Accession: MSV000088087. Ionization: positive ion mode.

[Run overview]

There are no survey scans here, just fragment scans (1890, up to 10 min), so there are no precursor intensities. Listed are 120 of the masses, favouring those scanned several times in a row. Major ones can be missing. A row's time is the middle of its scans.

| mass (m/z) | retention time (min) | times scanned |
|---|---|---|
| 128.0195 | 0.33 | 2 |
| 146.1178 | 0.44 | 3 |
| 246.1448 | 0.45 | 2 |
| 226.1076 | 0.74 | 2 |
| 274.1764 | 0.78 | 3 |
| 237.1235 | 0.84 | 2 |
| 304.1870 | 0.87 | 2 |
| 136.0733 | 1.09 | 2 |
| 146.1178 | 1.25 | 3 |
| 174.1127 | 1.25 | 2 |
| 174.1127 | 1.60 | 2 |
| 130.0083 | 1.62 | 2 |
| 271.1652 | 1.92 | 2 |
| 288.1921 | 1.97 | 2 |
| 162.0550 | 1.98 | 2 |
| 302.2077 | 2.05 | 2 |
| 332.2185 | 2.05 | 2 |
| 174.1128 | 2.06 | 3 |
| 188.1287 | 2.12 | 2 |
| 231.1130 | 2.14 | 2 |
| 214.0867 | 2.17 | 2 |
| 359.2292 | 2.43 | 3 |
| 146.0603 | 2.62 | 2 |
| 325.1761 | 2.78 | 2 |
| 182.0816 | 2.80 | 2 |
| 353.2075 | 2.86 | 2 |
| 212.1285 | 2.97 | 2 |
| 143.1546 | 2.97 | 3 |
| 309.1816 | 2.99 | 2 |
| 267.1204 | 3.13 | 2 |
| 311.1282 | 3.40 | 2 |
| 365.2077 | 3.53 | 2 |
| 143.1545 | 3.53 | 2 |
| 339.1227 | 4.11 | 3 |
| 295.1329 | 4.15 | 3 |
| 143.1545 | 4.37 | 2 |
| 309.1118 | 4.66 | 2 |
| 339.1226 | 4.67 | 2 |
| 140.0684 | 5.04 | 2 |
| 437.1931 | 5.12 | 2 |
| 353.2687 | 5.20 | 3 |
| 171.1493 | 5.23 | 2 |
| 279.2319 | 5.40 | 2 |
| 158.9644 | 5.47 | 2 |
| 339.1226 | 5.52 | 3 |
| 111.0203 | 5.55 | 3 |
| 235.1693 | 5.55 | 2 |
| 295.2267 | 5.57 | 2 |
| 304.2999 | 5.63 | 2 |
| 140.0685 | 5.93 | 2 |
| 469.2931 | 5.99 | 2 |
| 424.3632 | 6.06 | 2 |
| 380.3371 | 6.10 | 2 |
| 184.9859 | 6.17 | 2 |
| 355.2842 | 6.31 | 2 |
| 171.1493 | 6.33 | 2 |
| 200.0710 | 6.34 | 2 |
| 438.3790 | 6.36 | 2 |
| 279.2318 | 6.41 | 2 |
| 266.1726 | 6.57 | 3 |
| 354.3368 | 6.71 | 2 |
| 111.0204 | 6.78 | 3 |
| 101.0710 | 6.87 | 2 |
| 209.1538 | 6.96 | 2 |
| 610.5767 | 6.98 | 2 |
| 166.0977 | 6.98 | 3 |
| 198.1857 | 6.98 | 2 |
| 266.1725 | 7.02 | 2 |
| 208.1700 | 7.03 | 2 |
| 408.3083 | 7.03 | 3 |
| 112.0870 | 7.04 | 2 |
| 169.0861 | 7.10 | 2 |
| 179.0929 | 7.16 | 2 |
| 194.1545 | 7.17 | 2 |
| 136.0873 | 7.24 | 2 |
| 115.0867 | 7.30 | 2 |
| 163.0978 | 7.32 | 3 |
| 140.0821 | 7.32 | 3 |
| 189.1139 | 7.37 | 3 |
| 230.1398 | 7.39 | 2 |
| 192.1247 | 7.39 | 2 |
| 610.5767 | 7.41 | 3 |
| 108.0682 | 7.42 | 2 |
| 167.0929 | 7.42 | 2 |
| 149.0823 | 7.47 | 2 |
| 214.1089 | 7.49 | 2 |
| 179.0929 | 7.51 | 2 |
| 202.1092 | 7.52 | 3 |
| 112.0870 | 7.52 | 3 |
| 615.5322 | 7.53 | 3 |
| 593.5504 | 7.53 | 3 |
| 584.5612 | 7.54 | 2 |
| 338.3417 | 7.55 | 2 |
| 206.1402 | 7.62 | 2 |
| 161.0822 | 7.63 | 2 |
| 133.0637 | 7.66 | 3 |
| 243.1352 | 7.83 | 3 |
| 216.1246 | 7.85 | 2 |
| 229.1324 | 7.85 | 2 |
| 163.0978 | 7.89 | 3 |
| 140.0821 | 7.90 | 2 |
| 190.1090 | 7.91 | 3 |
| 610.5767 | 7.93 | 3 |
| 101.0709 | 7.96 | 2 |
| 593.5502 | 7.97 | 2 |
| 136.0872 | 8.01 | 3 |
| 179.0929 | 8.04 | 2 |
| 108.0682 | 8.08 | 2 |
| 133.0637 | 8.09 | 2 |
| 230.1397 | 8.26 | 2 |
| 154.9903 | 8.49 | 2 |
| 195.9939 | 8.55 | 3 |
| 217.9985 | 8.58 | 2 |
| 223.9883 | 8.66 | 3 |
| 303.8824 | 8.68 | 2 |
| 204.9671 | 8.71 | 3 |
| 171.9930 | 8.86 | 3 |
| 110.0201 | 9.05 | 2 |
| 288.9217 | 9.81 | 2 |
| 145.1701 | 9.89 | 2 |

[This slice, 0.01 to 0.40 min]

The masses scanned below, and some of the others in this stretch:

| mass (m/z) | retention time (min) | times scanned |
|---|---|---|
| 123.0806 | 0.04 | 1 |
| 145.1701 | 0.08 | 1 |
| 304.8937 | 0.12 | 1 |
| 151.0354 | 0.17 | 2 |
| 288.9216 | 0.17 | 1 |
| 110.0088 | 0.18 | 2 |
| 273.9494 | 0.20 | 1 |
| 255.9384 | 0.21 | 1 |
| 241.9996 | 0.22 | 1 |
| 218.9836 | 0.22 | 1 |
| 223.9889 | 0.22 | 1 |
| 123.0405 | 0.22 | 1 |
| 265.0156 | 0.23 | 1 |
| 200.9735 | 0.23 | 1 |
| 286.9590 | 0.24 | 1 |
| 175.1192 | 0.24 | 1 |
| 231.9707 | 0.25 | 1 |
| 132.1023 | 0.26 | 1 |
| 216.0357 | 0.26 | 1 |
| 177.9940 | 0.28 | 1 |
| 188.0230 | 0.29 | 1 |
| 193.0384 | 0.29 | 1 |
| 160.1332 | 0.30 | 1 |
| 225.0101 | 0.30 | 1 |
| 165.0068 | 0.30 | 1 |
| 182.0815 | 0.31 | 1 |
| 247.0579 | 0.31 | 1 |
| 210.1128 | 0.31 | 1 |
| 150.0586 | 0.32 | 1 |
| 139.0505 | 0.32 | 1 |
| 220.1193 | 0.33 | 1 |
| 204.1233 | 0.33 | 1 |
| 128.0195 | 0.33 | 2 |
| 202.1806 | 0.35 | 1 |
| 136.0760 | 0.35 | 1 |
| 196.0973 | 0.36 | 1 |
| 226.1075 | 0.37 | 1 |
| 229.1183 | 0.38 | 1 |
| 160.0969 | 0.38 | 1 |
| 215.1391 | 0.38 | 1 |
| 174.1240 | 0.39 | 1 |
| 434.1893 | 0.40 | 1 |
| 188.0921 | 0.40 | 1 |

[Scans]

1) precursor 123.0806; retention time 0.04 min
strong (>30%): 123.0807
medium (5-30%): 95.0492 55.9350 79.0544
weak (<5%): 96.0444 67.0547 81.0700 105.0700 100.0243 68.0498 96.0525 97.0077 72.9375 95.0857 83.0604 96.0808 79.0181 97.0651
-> Likely formula C8H10O ([M+H]+, ion C8H11O+).
Assigned peaks: m/z 67.0547 C5H7+ loss of C3H4O; m/z 79.0181 C5H3O+ loss of C3H8; m/z 79.0544 C6H7+ loss of C2H4O; m/z 81.0700 C6H9+ loss of C2H2O; m/z 95.0492 C6H7O+ loss of C2H4; m/z 95.0857 C7H11+ loss of CO; m/z 97.0651 C6H9O+ loss of C2H2; m/z 105.0700 C8H9+ loss of H2O; m/z 123.0807 C8H11O+ precursor
Structure candidates for C8H10O [M+H]+, most likely first: 4-Ethylphenol, CCc1ccc(O)cc1 12%; 2-Ethylphenol, CCc1ccccc1O 7%; 3-Ethylphenol, CCc1cccc(O)c1 6%; 2-Phenylethanol, OCCc1ccccc1 3%; 1-Phenylethanol, CC(O)c1ccccc1 3%; not listed 69%

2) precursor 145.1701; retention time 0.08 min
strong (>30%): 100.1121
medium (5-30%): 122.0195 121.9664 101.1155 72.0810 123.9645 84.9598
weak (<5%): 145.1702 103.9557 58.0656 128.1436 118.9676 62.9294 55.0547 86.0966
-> Likely formula C8H20N2 ([M+H]+, ion C8H21N2+).
Assigned peaks: m/z 72.0810 C4H10N+ loss of C4H11N; m/z 100.1121 C6H14N+ loss of C2H7N; m/z 145.1702 C8H21N2+ precursor

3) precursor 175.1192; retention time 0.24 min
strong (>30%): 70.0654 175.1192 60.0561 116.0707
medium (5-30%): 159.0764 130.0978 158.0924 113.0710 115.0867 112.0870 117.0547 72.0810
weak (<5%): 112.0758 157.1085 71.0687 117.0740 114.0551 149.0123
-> Arginine, C6H14N4O2, [M+H]+, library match (level 2). SMILES N=C(N)NCCCC(N)C(=O)O.
Assigned peaks: m/z 70.0654 C4H8N+ loss of C2H7N3O2; m/z 72.0810 C4H10N+ loss of C2H5N3O2; m/z 112.0870 C5H10N3+ loss of CH5NO2; m/z 113.0710 C5H9N2O+ loss of CH6N2O; m/z 115.0867 C5H11N2O+ loss of CH4N2O; m/z 116.0707 C5H10NO2+ (piece *CCCC(N)C(=O)O); m/z 130.0978 C5H12N3O+ loss of CH3NO; m/z 157.1085 C6H13N4O+ loss of H2O; m/z 158.0924 C6H12N3O2+ loss of NH3; m/z 175.1192 C6H15N4O2+ precursor

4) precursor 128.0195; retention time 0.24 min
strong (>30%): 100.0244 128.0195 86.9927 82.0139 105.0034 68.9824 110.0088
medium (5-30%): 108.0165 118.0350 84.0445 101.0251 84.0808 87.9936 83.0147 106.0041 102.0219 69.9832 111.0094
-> Likely magnesium adduct ion: MgC3H6NO3+.

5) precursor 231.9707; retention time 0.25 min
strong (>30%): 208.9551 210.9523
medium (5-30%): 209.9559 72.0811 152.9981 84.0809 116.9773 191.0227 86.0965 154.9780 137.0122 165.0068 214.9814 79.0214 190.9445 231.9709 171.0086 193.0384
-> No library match. No confident formula.

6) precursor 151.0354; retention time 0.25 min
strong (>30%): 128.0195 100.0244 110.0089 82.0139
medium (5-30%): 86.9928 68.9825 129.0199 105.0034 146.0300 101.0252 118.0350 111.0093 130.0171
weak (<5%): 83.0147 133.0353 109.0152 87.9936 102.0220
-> Likely magnesium adduct ion: MgC5H7N2O2+.

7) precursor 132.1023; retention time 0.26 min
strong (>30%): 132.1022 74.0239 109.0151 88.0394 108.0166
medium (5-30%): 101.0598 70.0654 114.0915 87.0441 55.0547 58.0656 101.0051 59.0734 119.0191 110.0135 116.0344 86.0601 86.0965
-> Likely formula C6H13NO2 ([M+H]+, ion C6H14NO2+).
Assigned peaks: m/z 55.0547 C4H7+ loss of C2H7NO2; m/z 58.0656 C3H8N+ loss of C3H6O2; m/z 70.0654 C4H8N+ loss of C2H6O2; m/z 74.0239 C2H4NO2+ loss of C4H10; m/z 86.0601 C4H8NO+ loss of C2H6O; m/z 86.0965 C5H12N+ loss of CH2O2; m/z 87.0441 C4H7O2+ loss of C2H7N; m/z 88.0394 C3H6NO2+ loss of C3H8; m/z 101.0598 C5H9O2+ loss of CH5N; m/z 114.0915 C6H12NO+ loss of H2O; m/z 132.1022 C6H14NO2+ precursor
Structure candidates for C6H13NO2 [M+H]+, most likely first: Leucine, CC(C)CC(N)C(=O)O 8%; N-Methylvaline, CNC(C(=O)O)C(C)C 3%; not listed 89%

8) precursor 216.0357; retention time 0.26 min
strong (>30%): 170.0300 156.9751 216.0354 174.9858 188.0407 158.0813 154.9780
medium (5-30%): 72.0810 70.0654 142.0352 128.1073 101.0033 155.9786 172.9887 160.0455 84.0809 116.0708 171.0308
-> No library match. No confident formula. Neutral losses: CO to 188.0407, CH2O2 to 170.0300, C2H2O3 to 142.0352.

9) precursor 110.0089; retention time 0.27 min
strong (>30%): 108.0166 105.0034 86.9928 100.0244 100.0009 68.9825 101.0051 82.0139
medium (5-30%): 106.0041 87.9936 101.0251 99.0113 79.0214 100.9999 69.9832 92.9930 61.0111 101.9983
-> Likely magnesium adduct ion: MgC3H4NO2+.

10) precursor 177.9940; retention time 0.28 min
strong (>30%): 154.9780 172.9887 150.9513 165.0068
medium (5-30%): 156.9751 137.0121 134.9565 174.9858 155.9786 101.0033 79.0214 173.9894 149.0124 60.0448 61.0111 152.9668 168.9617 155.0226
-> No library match. No confident formula.

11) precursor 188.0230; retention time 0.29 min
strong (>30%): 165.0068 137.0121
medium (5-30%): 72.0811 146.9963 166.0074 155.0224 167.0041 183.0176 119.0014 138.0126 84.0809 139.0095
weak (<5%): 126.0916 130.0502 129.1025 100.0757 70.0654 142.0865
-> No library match. No confident formula.

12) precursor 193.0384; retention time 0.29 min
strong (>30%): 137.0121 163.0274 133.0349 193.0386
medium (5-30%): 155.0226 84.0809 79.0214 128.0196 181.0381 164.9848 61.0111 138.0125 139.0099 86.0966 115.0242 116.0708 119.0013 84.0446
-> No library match. No confident formula. Neutral losses: CH2O to 163.0274. Fragments with one fitting formula: 116.0708 C5H10NO2+, 84.0809 C5H10N+, 84.0446 C4H6NO+.

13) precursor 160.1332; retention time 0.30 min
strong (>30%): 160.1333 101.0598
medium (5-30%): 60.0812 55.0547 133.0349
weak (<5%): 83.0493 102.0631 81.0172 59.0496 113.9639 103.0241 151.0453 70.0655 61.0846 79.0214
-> Composition C8H18NO2+; not identified further.
Assigned peaks: m/z 55.0547 C4H7+ loss of C4H11NO2; m/z 60.0812 C3H10N+ loss of C5H8O2; m/z 83.0493 C5H7O+; m/z 101.0598 C5H9O2+ loss of C3H9N; m/z 160.1333 C8H18NO2+ precursor

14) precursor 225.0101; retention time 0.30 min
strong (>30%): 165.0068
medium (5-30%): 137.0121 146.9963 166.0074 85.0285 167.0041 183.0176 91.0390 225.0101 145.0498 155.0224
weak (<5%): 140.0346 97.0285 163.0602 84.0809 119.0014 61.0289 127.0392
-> Likely formula C7H10N2O2S ([M+K]+, ion C7H10KN2O2S+). Class: Benzene and substituted derivatives.
Assigned peaks: m/z 84.0809 C5H10N+ loss of C2KNO2S; m/z 85.0285 C4H5O2+ loss of C3H5KN2S; m/z 97.0285 C5H5O2+ loss of C2H5KN2S; m/z 137.0121 C4H6KN2O+ loss of C3H4OS; m/z 146.9963 C5H4KN2O+ loss of C2H6OS; m/z 155.0224 C4H8KN2O2+ loss of C3H2S; m/z 165.0068 C5H6KN2O2+ loss of C2H4S; m/z 167.0041 C5H8KN2S+ loss of C2H2O2; m/z 225.0101 C7H10KN2O2S+ precursor
Structure candidates for C7H10N2O2S [M+K]+, most likely first: Mafenide, NCc1ccc(S(N)(=O)=O)cc1 33%; 5-ethyl-5-methyl-2-sulfanylidene-1,3-diazinane-4,6-dione, CCC1(C)C(=O)NC(=S)NC1=O 3%; not listed 64%

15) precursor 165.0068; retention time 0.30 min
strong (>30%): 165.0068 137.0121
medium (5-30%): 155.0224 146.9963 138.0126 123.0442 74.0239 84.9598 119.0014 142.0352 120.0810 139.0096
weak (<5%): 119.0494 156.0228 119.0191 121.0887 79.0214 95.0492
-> Composition C5H6KN2O2+; not identified further. May be an in-source fragment.
Assigned peaks: m/z 74.0239 C2H4NO2+ loss of C3H2KN; m/z 119.0014 C4H4KN2+ loss of CH2O2; m/z 137.0121 C4H6KN2O+ loss of CO; m/z 146.9963 C5H4KN2O+ loss of H2O; m/z 165.0068 C5H6KN2O2+ precursor

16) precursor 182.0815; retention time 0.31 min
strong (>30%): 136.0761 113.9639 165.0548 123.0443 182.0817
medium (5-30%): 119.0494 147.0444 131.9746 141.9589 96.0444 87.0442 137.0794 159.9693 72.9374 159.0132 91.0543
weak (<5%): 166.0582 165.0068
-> Tentatively Tyrosine, NC(Cc1ccc(O)cc1)C(=O)O (C9H11NO3, [M+H]+).
Assigned peaks: m/z 87.0442 C4H7O2+ loss of C5H5NO; m/z 91.0543 C7H7+ loss of C2H5NO3; m/z 96.0444 C5H6NO+ loss of C4H6O2; m/z 119.0494 C8H7O+ loss of CH5NO2; m/z 123.0443 C7H7O2+ loss of C2H5NO; m/z 136.0761 C8H10NO+ loss of CH2O2; m/z 147.0444 C9H7O2+ loss of H2O + NH3; m/z 165.0548 C9H9O3+ loss of NH3; m/z 182.0817 C9H12NO3+ precursor
Structure candidates for C9H11NO3 [M+H]+, most likely first: Tyrosine, NC(Cc1ccc(O)cc1)C(=O)O 68%; not listed 32%

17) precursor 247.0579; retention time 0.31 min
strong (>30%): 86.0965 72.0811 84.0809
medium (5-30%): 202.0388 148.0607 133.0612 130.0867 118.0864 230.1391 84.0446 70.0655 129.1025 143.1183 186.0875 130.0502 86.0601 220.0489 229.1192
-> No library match. No confident formula. Fragments with one fitting formula: 148.0607 C5H10NO4+, 130.0867 C6H12NO2+, 130.0502 C5H8NO3+, 118.0864 C5H12NO2+, 86.0965 C5H12N+, 86.0601 C4H8NO+, 84.0809 C5H10N+, 84.0446 C4H6NO+, 72.0811 C4H10N+, 70.0655 C4H8N+.

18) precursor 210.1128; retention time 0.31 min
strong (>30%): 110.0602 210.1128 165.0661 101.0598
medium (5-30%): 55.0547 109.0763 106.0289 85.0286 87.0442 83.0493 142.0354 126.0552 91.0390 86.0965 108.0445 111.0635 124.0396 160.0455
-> Likely formula C11H15NO3 ([M+H]+, ion C11H16NO3+).
Assigned peaks: m/z 55.0547 C4H7+ loss of C7H9NO3; m/z 83.0493 C5H7O+ loss of C6H9NO2; m/z 85.0286 C4H5O2+ loss of C7H11NO; m/z 86.0965 C5H12N+ loss of C6H4O3; m/z 87.0442 C4H7O2+ loss of C7H9NO; m/z 91.0390 C3H7O3+ loss of C8H9N; m/z 101.0598 C5H9O2+ loss of C6H7NO; m/z 106.0289 C6H4NO+ loss of C5H12O2; m/z 108.0445 C6H6NO+ loss of C5H10O2; m/z 110.0602 C6H8NO+ loss of C5H8O2; m/z 124.0396 C6H6NO2+ loss of C5H10O; m/z 126.0552 C6H8NO2+ loss of C5H8O; m/z 210.1128 C11H16NO3+ precursor

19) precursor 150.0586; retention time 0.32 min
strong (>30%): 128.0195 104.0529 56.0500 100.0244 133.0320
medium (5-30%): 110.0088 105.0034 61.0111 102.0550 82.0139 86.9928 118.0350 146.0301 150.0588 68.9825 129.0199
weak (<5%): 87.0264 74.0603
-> Composition C5H12NO2S+; not identified further. Much of the strong signal is not assigned to this ion.

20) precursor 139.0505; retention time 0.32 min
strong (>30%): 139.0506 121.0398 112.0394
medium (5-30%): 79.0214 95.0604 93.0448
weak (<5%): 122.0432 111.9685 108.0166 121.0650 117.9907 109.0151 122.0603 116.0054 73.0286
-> [M+H]+ of C6H6N2O2, probably Urocanic acid, O=C(O)C=Cc1cnc[nH]1.
Assigned peaks: m/z 93.0448 C5H5N2+ loss of CH2O2; m/z 95.0604 C5H7N2+ loss of CO2; m/z 112.0394 C5H6NO2+ loss of HCN; m/z 121.0398 C6H5N2O+ loss of H2O; m/z 139.0506 C6H7N2O2+ precursor
Structure candidates for C6H6N2O2 [M+H]+, most likely first: Urocanic acid, O=C(O)C=Cc1cnc[nH]1 72%; 2-(1H-pyrimidin-6-ylidene)acetic acid, O=C(O)C=C1C=CN=CN1 5%; not listed 23%

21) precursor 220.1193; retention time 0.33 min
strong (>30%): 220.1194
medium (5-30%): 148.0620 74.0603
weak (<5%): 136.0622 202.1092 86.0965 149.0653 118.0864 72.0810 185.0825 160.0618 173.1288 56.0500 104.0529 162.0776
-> Tentative composition C10H14N5O+.
Assigned peaks: m/z 56.0500 C3H6N+ loss of C7H8N4O; m/z 72.0810 C4H10N+ loss of C6H4N4O; m/z 74.0603 C3H8NO+ loss of C7H6N4; m/z 136.0622 C5H6N5+ loss of C5H8O; m/z 148.0620 C6H6N5+ loss of C4H8O; m/z 160.0618 C7H6N5+ loss of C3H8O; m/z 185.0825 C10H9N4+ loss of H2O + NH3; m/z 202.1092 C10H12N5+ loss of H2O; m/z 220.1194 C10H14N5O+ precursor

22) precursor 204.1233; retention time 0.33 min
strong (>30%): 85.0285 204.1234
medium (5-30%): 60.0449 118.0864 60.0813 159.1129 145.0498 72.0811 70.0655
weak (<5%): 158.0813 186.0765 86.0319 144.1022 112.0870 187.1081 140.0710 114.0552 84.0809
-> Composition C9H18NO4+; not identified further.
Assigned peaks: m/z 60.0449 C2H6NO+ loss of C7H12O3; m/z 60.0813 C3H10N+ loss of C6H8O4; m/z 70.0655 C4H8N+ loss of C5H10O4; m/z 72.0811 C4H10N+ loss of C5H8O4; m/z 85.0285 C4H5O2+ loss of C5H13NO2; m/z 118.0864 C5H12NO2+ loss of C4H6O2; m/z 144.1022 C7H14NO2+ loss of C2H4O2; m/z 145.0498 C6H9O4+ loss of C3H9N; m/z 158.0813 C7H12NO3+ loss of C2H6O; m/z 204.1234 C9H18NO4+ precursor

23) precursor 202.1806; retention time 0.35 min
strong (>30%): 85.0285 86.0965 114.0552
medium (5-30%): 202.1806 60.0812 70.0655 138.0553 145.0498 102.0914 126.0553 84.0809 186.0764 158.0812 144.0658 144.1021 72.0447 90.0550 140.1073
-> Tentative composition C11H24NO2+.
Assigned peaks: m/z 60.0812 C3H10N+ loss of C8H14O2; m/z 70.0655 C4H8N+ loss of C7H16O2; m/z 72.0447 C3H6NO+ loss of C8H18O; m/z 84.0809 C5H10N+ loss of C6H14O2; m/z 85.0285 C4H5O2+; m/z 86.0965 C5H12N+ loss of C6H12O2; m/z 90.0550 C3H8NO2+ loss of C8H16; m/z 102.0914 C5H12NO+ loss of C6H12O; m/z 140.1073 C8H14NO+; m/z 144.1021 C7H14NO2+ loss of C4H10; m/z 202.1806 C11H24NO2+ precursor

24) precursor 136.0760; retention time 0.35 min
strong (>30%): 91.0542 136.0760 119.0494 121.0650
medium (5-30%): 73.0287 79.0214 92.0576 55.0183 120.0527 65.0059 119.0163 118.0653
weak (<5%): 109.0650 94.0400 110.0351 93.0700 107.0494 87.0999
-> Composition C8H10NO+; not identified further. May be an in-source fragment.
Assigned peaks: m/z 55.0183 C3H3O+ loss of C5H7N; m/z 91.0542 C7H7+ loss of CH3NO; m/z 118.0653 C8H8N+ loss of H2O; m/z 119.0494 C8H7O+ loss of NH3; m/z 136.0760 C8H10NO+ precursor

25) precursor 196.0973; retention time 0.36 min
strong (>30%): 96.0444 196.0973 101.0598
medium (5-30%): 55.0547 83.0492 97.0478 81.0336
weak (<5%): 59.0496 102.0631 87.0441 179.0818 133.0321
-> Composition C10H14NO3+; not identified further.
Assigned peaks: m/z 55.0547 C4H7+ loss of C6H7NO3; m/z 59.0496 C3H7O+ loss of C7H7NO2; m/z 81.0336 C5H5O+ loss of C5H9NO2; m/z 83.0492 C5H7O+ loss of C5H7NO2; m/z 96.0444 C5H6NO+ loss of C5H8O2; m/z 101.0598 C5H9O2+ loss of C5H5NO; m/z 196.0973 C10H14NO3+ precursor
Structure candidates for C10H13NO3 [M+H]+, most likely first: 5-(4-oxo-1-pyridinyl)pentanoic acid, O=C(O)CCCCn1ccc(=O)cc1 14%; O=C([O-])CCCC[n+]1cccc(O)c1 (in silico) 3%; not listed 83%

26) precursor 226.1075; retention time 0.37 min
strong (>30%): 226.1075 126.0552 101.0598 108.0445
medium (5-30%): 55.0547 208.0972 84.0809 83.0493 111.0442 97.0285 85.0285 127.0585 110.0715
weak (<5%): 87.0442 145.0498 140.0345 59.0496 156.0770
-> Likely formula C11H15NO4 ([M+H]+, ion C11H16NO4+).
Assigned peaks: m/z 55.0547 C4H7+ loss of C7H9NO4; m/z 59.0496 C3H7O+ loss of C8H9NO3; m/z 83.0493 C5H7O+ loss of C6H9NO3; m/z 84.0809 C5H10N+ loss of C6H6O4; m/z 85.0285 C4H5O2+ loss of C7H11NO2; m/z 87.0442 C4H7O2+ loss of C7H9NO2; m/z 97.0285 C5H5O2+ loss of C6H11NO2; m/z 101.0598 C5H9O2+ loss of C6H7NO2; m/z 108.0445 C6H6NO+ loss of C5H10O3; m/z 111.0442 C6H7O2+ loss of C5H9NO2; m/z 126.0552 C6H8NO2+ loss of C5H8O2; m/z 140.0345 C6H6NO3+ loss of C5H10O; m/z 145.0498 C6H9O4+ loss of C5H7N; m/z 208.0972 C11H14NO3+ loss of H2O; m/z 226.1075 C11H16NO4+ precursor

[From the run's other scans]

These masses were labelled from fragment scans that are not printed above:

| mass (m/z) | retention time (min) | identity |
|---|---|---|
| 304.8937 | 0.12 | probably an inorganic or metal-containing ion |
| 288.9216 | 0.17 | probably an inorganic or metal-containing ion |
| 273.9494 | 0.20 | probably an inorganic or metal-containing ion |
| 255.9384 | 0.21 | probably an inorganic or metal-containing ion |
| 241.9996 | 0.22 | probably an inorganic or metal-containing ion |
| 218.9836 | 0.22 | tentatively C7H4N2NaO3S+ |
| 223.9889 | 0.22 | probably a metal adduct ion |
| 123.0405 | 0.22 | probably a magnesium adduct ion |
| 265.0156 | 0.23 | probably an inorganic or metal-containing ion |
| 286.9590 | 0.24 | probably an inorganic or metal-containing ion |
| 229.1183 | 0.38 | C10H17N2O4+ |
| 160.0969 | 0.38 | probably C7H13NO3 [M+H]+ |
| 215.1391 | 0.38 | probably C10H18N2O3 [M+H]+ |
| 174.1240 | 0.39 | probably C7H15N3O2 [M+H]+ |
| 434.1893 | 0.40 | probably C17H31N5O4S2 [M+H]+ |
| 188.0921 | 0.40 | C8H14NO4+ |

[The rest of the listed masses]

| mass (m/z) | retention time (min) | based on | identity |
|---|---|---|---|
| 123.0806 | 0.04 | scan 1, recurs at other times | probably C8H10O [M+H]+ (perhaps background, or a peak's tail) |
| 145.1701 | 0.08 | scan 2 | probably C8H20N2 [M+H]+ |
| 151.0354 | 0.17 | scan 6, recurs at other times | probably a magnesium adduct ion (perhaps background, or a peak's tail) |
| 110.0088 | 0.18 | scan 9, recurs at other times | probably a magnesium adduct ion (perhaps background, or a peak's tail) |
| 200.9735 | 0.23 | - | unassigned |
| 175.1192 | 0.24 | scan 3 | putatively Arginine, C6H14N4O2 [M+H]+ |
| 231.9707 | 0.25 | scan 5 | unassigned |
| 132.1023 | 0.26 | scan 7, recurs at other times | probably C6H13NO2 [M+H]+ (perhaps background, or a peak's tail) |
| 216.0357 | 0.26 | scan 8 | unassigned |
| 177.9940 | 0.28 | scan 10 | unassigned |
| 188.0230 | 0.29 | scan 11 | unassigned |
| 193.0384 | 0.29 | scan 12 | unassigned |
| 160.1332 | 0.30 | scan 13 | C8H18NO2+ |
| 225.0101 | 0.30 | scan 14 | probably C7H10N2O2S [M+K]+ |
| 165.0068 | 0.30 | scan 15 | probably C5H6KN2O2+ |
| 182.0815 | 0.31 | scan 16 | tentatively Tyrosine, C9H11NO3 [M+H]+ |
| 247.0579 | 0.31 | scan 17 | unassigned |
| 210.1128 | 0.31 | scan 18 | probably C11H15NO3 [M+H]+ |
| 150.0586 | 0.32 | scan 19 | probably C5H12NO2S+ (the spectrum may be mixed) |
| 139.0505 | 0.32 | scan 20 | likely Urocanic acid, C6H6N2O2 [M+H]+ |
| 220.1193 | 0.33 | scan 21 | tentatively C10H14N5O+ |
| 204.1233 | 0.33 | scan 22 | C9H18NO4+ |
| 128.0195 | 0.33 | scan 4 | probably a magnesium adduct ion |
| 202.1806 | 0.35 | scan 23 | tentatively C11H24NO2+ |
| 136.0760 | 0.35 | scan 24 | C8H10NO+ |
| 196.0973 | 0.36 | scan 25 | C10H14NO3+ |
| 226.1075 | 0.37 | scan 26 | probably C11H15NO4 [M+H]+ |